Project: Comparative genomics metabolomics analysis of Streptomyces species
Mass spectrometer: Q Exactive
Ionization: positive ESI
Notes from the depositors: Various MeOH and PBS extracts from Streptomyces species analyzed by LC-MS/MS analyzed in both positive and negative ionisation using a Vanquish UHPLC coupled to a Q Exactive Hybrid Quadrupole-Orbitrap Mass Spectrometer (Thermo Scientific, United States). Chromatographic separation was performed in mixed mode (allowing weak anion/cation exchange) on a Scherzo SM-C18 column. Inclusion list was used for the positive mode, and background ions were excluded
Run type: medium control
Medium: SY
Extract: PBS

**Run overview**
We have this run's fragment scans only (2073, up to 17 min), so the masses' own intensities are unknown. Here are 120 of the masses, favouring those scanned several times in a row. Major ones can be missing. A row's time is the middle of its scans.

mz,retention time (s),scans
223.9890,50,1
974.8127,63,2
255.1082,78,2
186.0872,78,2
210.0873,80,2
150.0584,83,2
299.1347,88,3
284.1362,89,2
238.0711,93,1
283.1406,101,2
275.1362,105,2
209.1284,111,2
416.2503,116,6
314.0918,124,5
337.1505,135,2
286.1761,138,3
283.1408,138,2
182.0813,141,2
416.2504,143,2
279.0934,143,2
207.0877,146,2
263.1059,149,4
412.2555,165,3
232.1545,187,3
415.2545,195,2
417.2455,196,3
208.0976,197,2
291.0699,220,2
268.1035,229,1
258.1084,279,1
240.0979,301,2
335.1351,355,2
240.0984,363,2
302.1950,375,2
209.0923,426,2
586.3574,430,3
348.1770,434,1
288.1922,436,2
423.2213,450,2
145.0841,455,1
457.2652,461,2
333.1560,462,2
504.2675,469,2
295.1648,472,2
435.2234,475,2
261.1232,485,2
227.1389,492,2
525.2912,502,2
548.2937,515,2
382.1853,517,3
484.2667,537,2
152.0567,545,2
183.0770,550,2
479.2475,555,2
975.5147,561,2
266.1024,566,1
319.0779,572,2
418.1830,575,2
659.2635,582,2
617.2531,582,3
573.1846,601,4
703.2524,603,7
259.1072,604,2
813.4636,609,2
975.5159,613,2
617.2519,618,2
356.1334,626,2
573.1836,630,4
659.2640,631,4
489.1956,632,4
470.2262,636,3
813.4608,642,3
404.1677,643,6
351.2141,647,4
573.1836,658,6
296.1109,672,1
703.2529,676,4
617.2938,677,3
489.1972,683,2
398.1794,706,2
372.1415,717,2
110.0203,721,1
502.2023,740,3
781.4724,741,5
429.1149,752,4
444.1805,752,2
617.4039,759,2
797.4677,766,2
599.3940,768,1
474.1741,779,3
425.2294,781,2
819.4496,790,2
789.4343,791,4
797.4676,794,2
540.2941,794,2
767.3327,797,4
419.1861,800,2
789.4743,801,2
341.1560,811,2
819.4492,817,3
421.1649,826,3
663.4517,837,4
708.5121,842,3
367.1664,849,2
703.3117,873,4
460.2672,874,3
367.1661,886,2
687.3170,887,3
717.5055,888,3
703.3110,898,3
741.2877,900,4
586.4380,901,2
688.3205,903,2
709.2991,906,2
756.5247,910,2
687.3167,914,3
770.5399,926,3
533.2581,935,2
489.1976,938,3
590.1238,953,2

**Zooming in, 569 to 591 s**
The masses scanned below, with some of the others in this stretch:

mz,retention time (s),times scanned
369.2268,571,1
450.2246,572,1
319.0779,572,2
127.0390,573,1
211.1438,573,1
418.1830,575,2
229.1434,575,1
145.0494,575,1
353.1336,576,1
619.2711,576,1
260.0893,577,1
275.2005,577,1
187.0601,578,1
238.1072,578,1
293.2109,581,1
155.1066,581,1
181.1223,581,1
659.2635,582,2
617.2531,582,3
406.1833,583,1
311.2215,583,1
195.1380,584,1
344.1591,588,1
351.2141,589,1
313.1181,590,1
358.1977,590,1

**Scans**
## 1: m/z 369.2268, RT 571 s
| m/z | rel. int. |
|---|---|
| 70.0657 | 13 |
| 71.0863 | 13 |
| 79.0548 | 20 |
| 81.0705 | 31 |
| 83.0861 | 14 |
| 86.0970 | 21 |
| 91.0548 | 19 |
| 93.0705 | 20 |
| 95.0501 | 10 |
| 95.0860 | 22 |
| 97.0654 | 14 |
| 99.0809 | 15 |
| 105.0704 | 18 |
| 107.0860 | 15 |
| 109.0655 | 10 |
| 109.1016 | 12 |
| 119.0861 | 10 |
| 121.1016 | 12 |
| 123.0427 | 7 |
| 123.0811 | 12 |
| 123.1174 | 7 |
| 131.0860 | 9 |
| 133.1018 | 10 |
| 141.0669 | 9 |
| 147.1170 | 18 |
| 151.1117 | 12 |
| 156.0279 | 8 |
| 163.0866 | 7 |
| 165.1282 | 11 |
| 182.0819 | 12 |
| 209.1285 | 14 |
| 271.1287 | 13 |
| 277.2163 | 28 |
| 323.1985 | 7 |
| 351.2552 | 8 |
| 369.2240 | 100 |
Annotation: By mass alone: 95.0860 C7H11+, 93.0705 C7H9+, 86.0970 C5H12N+, 81.0705 C6H9+, 79.0548 C6H7+. Formula: undetermined. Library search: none.

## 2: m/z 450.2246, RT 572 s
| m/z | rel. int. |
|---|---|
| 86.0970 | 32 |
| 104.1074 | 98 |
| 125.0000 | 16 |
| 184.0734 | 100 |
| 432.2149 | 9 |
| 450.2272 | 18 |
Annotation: Formula candidates: C20H37NO8P+, score 0.87; C25H33NNaO5+, score 0.08. Top candidate: [M+H]+ of C20H36NO8P. Assuming C20H37NO8P+: assigned product ions: 184.0734 C5H15NO4P+, 104.1074 C5H14NO+, 86.0970 C5H12N+. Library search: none.

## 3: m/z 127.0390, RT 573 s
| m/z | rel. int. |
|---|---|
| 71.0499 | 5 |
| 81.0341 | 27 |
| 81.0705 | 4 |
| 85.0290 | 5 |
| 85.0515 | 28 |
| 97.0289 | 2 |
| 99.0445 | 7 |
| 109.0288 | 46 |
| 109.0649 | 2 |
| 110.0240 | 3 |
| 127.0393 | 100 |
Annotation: Fragment formulas: 109.0288 C6H5O2+, 81.0341 C5H5O+. Composition C6H7O3+; not identified further. Estimated probability 1.00.

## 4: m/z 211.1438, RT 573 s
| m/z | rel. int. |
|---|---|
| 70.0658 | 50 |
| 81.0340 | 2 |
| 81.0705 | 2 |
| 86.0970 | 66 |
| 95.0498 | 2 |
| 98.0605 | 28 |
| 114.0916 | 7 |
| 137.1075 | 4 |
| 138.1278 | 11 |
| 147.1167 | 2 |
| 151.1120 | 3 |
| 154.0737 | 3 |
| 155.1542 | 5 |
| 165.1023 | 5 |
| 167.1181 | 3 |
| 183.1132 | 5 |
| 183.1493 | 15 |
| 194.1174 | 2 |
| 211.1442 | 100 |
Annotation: Peaks explained: 183.1493 C10H19N2O+, 138.1278 C9H16N+, 114.0916 C6H12NO+, 98.0605 C5H8NO+, 86.0970 C5H12N+, 70.0658 C4H8N+. Cyclo(proline-leucine), C11H18N2O2, [M+H]+, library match (level 2). SMILES CC(C)CC1NC(=O)C2CCCN2C1=O Stereochemistry is not determined. Compound class: Carboxylic acids and derivatives.

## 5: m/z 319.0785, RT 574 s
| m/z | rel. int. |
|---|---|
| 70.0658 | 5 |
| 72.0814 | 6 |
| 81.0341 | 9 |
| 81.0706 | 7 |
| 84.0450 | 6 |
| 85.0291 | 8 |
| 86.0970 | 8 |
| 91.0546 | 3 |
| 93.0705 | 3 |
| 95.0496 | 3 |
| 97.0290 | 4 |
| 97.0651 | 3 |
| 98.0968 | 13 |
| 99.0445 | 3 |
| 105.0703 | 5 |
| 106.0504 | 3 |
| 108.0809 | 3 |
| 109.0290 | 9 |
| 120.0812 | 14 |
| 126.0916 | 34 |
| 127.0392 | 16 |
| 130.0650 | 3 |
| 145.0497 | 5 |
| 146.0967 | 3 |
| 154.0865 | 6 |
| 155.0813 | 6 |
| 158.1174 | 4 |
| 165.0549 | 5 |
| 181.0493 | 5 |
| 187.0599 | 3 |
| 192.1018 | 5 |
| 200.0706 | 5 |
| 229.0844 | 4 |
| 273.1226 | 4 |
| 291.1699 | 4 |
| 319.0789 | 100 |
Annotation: By mass alone: 127.0392 C6H7O3+, 126.0916 C7H12NO+, 109.0290 C6H5O2+, 98.0968 C6H12N+, 81.0341 C5H5O+. Formula candidates: C12H19N2O4S2+, score 0.15. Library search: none.

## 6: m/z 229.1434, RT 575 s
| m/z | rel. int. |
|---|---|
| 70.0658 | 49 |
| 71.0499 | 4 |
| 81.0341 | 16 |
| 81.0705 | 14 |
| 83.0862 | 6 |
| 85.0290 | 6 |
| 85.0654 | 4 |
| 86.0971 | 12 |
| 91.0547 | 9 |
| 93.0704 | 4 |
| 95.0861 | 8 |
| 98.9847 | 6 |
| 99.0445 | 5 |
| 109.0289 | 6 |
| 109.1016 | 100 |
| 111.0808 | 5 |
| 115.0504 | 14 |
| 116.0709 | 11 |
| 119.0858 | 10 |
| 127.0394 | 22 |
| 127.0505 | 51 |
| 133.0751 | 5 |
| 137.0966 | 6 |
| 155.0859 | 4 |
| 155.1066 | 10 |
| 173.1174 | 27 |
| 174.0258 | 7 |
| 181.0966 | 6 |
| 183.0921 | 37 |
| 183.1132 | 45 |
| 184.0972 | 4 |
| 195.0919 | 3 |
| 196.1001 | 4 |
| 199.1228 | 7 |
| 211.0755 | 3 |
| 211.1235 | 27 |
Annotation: By mass alone: 173.1174 C9H17O3+, 127.0394 C6H7O3+, 109.1016 C8H13+, 81.0341 C5H5O+, 70.0658 C4H8N+. Formula: undetermined. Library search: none.

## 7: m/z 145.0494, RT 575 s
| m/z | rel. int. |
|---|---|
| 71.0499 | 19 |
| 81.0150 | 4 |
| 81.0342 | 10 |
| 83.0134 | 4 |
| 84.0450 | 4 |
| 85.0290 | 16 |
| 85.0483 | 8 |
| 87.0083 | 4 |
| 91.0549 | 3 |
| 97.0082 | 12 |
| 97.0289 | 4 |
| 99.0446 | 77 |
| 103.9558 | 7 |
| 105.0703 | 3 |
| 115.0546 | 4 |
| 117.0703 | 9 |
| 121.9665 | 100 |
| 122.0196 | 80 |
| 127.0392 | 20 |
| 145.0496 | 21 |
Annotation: Precursor loses H2O to 127.0392, CH2O2 to 99.0446, C2H4O2 to 85.0290, C2H2O3 to 71.0499. Fragment formulas: 127.0392 C6H7O3+, 99.0446 C5H7O2+, 71.0499 C4H7O+. Composition C6H9O4+; not identified further. Some main peaks are unassigned, so the spectrum may be mixed.

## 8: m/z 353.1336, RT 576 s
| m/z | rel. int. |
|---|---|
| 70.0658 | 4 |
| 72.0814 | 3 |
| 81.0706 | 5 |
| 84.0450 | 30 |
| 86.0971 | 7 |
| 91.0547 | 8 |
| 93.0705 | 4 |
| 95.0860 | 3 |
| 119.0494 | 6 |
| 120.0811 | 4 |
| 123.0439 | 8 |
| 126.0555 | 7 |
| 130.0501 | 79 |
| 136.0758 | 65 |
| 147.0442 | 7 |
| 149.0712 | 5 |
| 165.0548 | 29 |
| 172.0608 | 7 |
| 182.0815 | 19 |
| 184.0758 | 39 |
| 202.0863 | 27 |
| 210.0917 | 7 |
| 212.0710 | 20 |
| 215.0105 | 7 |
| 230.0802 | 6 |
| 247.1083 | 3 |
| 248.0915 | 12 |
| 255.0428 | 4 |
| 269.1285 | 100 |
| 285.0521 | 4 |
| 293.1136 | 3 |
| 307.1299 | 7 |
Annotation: Formula candidates: C16H21N2O7+, score 0.73. Top candidate: [M+H]+ of C16H20N2O7. Assuming C16H21N2O7+: fragments: 184.0758 C12H10NO+, 136.0758 C8H10NO+, 130.0501 C5H8NO3+, 84.0450 C4H6NO+. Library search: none.

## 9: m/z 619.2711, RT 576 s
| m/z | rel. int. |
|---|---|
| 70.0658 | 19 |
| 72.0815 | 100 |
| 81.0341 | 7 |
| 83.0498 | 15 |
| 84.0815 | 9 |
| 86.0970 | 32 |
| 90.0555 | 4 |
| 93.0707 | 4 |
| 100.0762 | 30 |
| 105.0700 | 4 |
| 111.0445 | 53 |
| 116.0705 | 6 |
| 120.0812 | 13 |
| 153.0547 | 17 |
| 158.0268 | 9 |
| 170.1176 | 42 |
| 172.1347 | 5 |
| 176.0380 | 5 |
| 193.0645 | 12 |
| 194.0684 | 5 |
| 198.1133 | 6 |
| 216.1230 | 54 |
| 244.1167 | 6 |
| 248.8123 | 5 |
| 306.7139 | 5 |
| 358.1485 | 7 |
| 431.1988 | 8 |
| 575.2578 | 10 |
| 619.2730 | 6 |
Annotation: By mass alone: 170.1176 C9H16NO2+, 111.0445 C6H7O2+, 100.0762 C5H10NO+, 86.0970 C5H12N+, 72.0815 C4H10N+. Formula: undetermined. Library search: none.

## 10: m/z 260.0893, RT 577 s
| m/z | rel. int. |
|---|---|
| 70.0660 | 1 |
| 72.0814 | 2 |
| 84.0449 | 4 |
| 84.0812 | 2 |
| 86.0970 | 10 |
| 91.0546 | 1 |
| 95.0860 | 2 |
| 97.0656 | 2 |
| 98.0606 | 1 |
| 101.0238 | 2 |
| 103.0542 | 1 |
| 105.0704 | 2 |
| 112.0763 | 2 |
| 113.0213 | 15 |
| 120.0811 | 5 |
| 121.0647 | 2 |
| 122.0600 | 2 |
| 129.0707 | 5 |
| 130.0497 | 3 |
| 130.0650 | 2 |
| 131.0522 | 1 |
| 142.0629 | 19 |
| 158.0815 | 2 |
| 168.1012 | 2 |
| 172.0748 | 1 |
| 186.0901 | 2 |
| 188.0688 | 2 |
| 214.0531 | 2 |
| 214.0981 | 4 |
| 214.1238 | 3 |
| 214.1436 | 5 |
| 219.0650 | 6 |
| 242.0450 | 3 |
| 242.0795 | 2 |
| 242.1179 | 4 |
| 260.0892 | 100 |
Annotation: Peaks explained: 219.0650 C12H11O4+, 142.0629 C8H9NNa+, 129.0707 C10H9+, 120.0811 C8H10N+, 113.0213 C3H6NaO3+, 86.0970 C5H12N+. [M+Na]+ of C12H15NO4, probably N-lactoyl-phenylalanine, CC(O)C(=O)NC(Cc1ccccc1)C(=O)O. Estimated probability 0.79.
Possible structures for C12H15NO4 [M+Na]+ (probability): N-lactoyl-phenylalanine, CC(O)C(=O)NC(Cc1ccccc1)C(=O)O: 79% | 3-hydroxypropionyl phenylalanine, O=C(CCO)NC(Cc1ccccc1)C(=O)O: 9% | none of these: 12%

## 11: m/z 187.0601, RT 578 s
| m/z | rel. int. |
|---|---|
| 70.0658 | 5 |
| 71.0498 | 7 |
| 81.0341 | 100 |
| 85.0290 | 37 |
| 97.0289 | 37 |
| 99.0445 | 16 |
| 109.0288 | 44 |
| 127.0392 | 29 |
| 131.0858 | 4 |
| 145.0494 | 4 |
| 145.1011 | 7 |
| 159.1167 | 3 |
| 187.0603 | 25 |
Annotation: Fragment formulas: 109.0288 C6H5O2+, 81.0341 C5H5O+. Composition C8H11O5+; not identified further. Estimated probability 1.00.
Possible structures for C8H12O6 [M+H-H2O]+ (probability): CC(=O)OC1C2OCC(O2)C(O)C1O: 20% | CC(=O)OC1C(O)C2COC(O2)C1O: 18% | none of these: 62%

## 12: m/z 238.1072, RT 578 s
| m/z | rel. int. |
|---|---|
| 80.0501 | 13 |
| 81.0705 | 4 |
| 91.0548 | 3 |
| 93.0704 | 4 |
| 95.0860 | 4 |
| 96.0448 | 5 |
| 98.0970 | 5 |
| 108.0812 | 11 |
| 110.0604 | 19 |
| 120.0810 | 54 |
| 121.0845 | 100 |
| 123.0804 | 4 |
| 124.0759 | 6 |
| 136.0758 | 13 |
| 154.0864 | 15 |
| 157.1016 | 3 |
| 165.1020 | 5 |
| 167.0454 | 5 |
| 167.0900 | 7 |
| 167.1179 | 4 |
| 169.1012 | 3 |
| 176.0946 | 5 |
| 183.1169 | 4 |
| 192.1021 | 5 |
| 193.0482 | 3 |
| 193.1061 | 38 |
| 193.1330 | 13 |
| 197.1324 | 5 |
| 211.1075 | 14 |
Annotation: Appears at about the same time as scan 10, and together they fit one molecule, C12H15NO4, as [M+Na]+ there and [M+H]+ here. The ion is then C12H16NO4+.

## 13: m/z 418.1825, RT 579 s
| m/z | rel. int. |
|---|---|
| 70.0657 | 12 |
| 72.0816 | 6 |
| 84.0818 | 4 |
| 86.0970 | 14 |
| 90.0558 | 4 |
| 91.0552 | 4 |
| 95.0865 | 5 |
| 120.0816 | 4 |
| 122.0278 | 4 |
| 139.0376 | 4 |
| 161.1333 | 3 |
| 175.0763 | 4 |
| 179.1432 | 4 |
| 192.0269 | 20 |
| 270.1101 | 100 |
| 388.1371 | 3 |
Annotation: Assigned product ions: 270.1101 C14H17NNaO3+, 192.0269 C7H7NNaO4+, 95.0865 C7H11+, 86.0970 C5H12N+, 72.0816 C4H10N+, 70.0657 C4H8N+. Ion C20H29NNaO7+, likely [M+Na]+ of C20H29NO7; structure open. Estimated probability 0.82.

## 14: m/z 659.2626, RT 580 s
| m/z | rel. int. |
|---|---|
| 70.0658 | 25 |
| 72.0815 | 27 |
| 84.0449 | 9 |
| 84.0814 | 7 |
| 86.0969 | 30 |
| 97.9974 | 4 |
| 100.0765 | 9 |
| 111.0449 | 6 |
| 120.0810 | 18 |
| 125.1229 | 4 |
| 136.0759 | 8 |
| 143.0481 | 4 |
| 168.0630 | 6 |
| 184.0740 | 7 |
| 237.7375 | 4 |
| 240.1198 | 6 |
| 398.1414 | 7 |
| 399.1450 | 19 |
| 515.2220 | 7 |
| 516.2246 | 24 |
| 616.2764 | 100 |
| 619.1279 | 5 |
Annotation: By mass alone: 120.0810 C8H10N+, 86.0969 C5H12N+, 84.0449 C4H6NO+, 72.0815 C4H10N+, 70.0658 C4H8N+. Formula: undetermined. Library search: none.

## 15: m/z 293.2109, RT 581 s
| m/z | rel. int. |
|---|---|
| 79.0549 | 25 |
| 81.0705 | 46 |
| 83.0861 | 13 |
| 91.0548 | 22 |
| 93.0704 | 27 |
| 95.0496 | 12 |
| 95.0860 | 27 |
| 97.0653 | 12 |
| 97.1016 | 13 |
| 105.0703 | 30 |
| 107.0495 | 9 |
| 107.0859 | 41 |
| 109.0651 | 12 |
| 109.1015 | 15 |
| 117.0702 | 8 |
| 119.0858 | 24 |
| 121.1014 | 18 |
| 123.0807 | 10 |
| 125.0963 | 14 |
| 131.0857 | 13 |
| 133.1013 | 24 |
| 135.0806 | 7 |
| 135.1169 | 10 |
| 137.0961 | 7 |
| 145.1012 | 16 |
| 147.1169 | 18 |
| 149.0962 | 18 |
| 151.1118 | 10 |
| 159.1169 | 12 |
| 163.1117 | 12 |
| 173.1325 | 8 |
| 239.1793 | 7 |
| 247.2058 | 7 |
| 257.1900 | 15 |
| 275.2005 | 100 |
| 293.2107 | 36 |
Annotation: Peaks explained: 275.2005 C18H27O2+, 107.0859 C8H11+, 105.0703 C8H9+, 81.0705 C6H9+. Composition C18H29O3+; not identified further. Estimated probability 1.00. Likely class: Fatty Acyls.

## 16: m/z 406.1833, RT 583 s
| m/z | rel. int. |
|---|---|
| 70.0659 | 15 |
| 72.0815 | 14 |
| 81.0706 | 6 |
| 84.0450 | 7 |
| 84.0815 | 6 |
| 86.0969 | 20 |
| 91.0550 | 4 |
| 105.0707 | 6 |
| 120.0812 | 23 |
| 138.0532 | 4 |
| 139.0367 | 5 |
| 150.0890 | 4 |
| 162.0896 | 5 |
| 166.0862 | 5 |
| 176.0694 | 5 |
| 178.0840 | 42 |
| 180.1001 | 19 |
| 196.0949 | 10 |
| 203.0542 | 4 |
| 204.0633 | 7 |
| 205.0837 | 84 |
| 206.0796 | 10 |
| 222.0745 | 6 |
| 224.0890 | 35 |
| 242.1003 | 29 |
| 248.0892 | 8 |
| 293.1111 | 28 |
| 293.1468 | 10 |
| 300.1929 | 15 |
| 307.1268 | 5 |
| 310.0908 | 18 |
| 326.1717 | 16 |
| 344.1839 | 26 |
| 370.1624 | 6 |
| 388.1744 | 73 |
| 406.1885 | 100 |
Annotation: Precursor loses H2O to 388.1744. Formula candidates: C19H29NNaO7+, score 0.87. Top candidate: [M+Na]+ of C19H29NO7. Assuming C19H29NNaO7+: assigned product ions: 388.1744 C19H27NNaO6+, 205.0837 C10H14NaO3+. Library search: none.

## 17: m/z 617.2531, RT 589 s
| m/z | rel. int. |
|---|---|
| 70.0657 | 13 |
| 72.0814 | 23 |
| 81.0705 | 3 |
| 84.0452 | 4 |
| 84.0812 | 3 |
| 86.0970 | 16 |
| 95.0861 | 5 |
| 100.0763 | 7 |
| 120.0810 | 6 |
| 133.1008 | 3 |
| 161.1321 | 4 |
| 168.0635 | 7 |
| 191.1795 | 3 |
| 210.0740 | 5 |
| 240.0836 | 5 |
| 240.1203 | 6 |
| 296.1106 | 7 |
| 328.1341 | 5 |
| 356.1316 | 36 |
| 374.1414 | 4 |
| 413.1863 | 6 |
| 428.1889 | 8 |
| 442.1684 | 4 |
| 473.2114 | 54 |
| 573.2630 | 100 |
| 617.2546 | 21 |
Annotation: Precursor loses CO2 to 573.2630. By mass alone: 120.0810 C8H10N+, 100.0763 C5H10NO+, 86.0970 C5H12N+, 72.0814 C4H10N+, 70.0657 C4H8N+. Formula: undetermined. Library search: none.

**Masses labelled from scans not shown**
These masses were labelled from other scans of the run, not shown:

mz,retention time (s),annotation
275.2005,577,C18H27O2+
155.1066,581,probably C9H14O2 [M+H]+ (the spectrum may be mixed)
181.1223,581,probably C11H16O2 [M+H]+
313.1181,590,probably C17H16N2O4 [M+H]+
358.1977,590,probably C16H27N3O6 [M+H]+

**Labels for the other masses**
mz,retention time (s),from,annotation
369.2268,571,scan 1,unknown
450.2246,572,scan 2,unknown
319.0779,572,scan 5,unknown
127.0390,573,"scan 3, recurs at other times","C6H7O3+ (perhaps background, or a peak's tail)"
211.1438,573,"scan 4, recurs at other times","putatively Cyclo(proline-leucine) or an isomer, C11H18N2O2 [M+H]+ (perhaps background, or a peak's tail)"
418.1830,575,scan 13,probably C20H29NO7 [M+Na]+
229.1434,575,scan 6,unknown
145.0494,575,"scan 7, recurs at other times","probably C6H9O4+ (the spectrum may be mixed) (perhaps background, or a peak's tail)"
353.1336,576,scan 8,unknown
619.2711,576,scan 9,unknown
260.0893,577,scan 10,"likely N-lactoyl-phenylalanine, C12H15NO4 [M+Na]+"
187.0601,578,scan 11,C8H11O5+
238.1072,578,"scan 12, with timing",probably [M+H]+ of the molecule that gives 260.0893 (likely N-lactoyl-phenylalanine)
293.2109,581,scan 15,C18H29O3+
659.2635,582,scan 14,unknown
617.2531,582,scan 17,unknown
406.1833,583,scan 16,unknown
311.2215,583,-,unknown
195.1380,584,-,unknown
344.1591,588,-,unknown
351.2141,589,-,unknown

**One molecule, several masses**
- At 577 s, 2 masses probably come from one molecule, likely N-lactoyl-phenylalanine (C12H15NO4): 260.0893 [M+Na]+ and 238.1072 [M+H]+.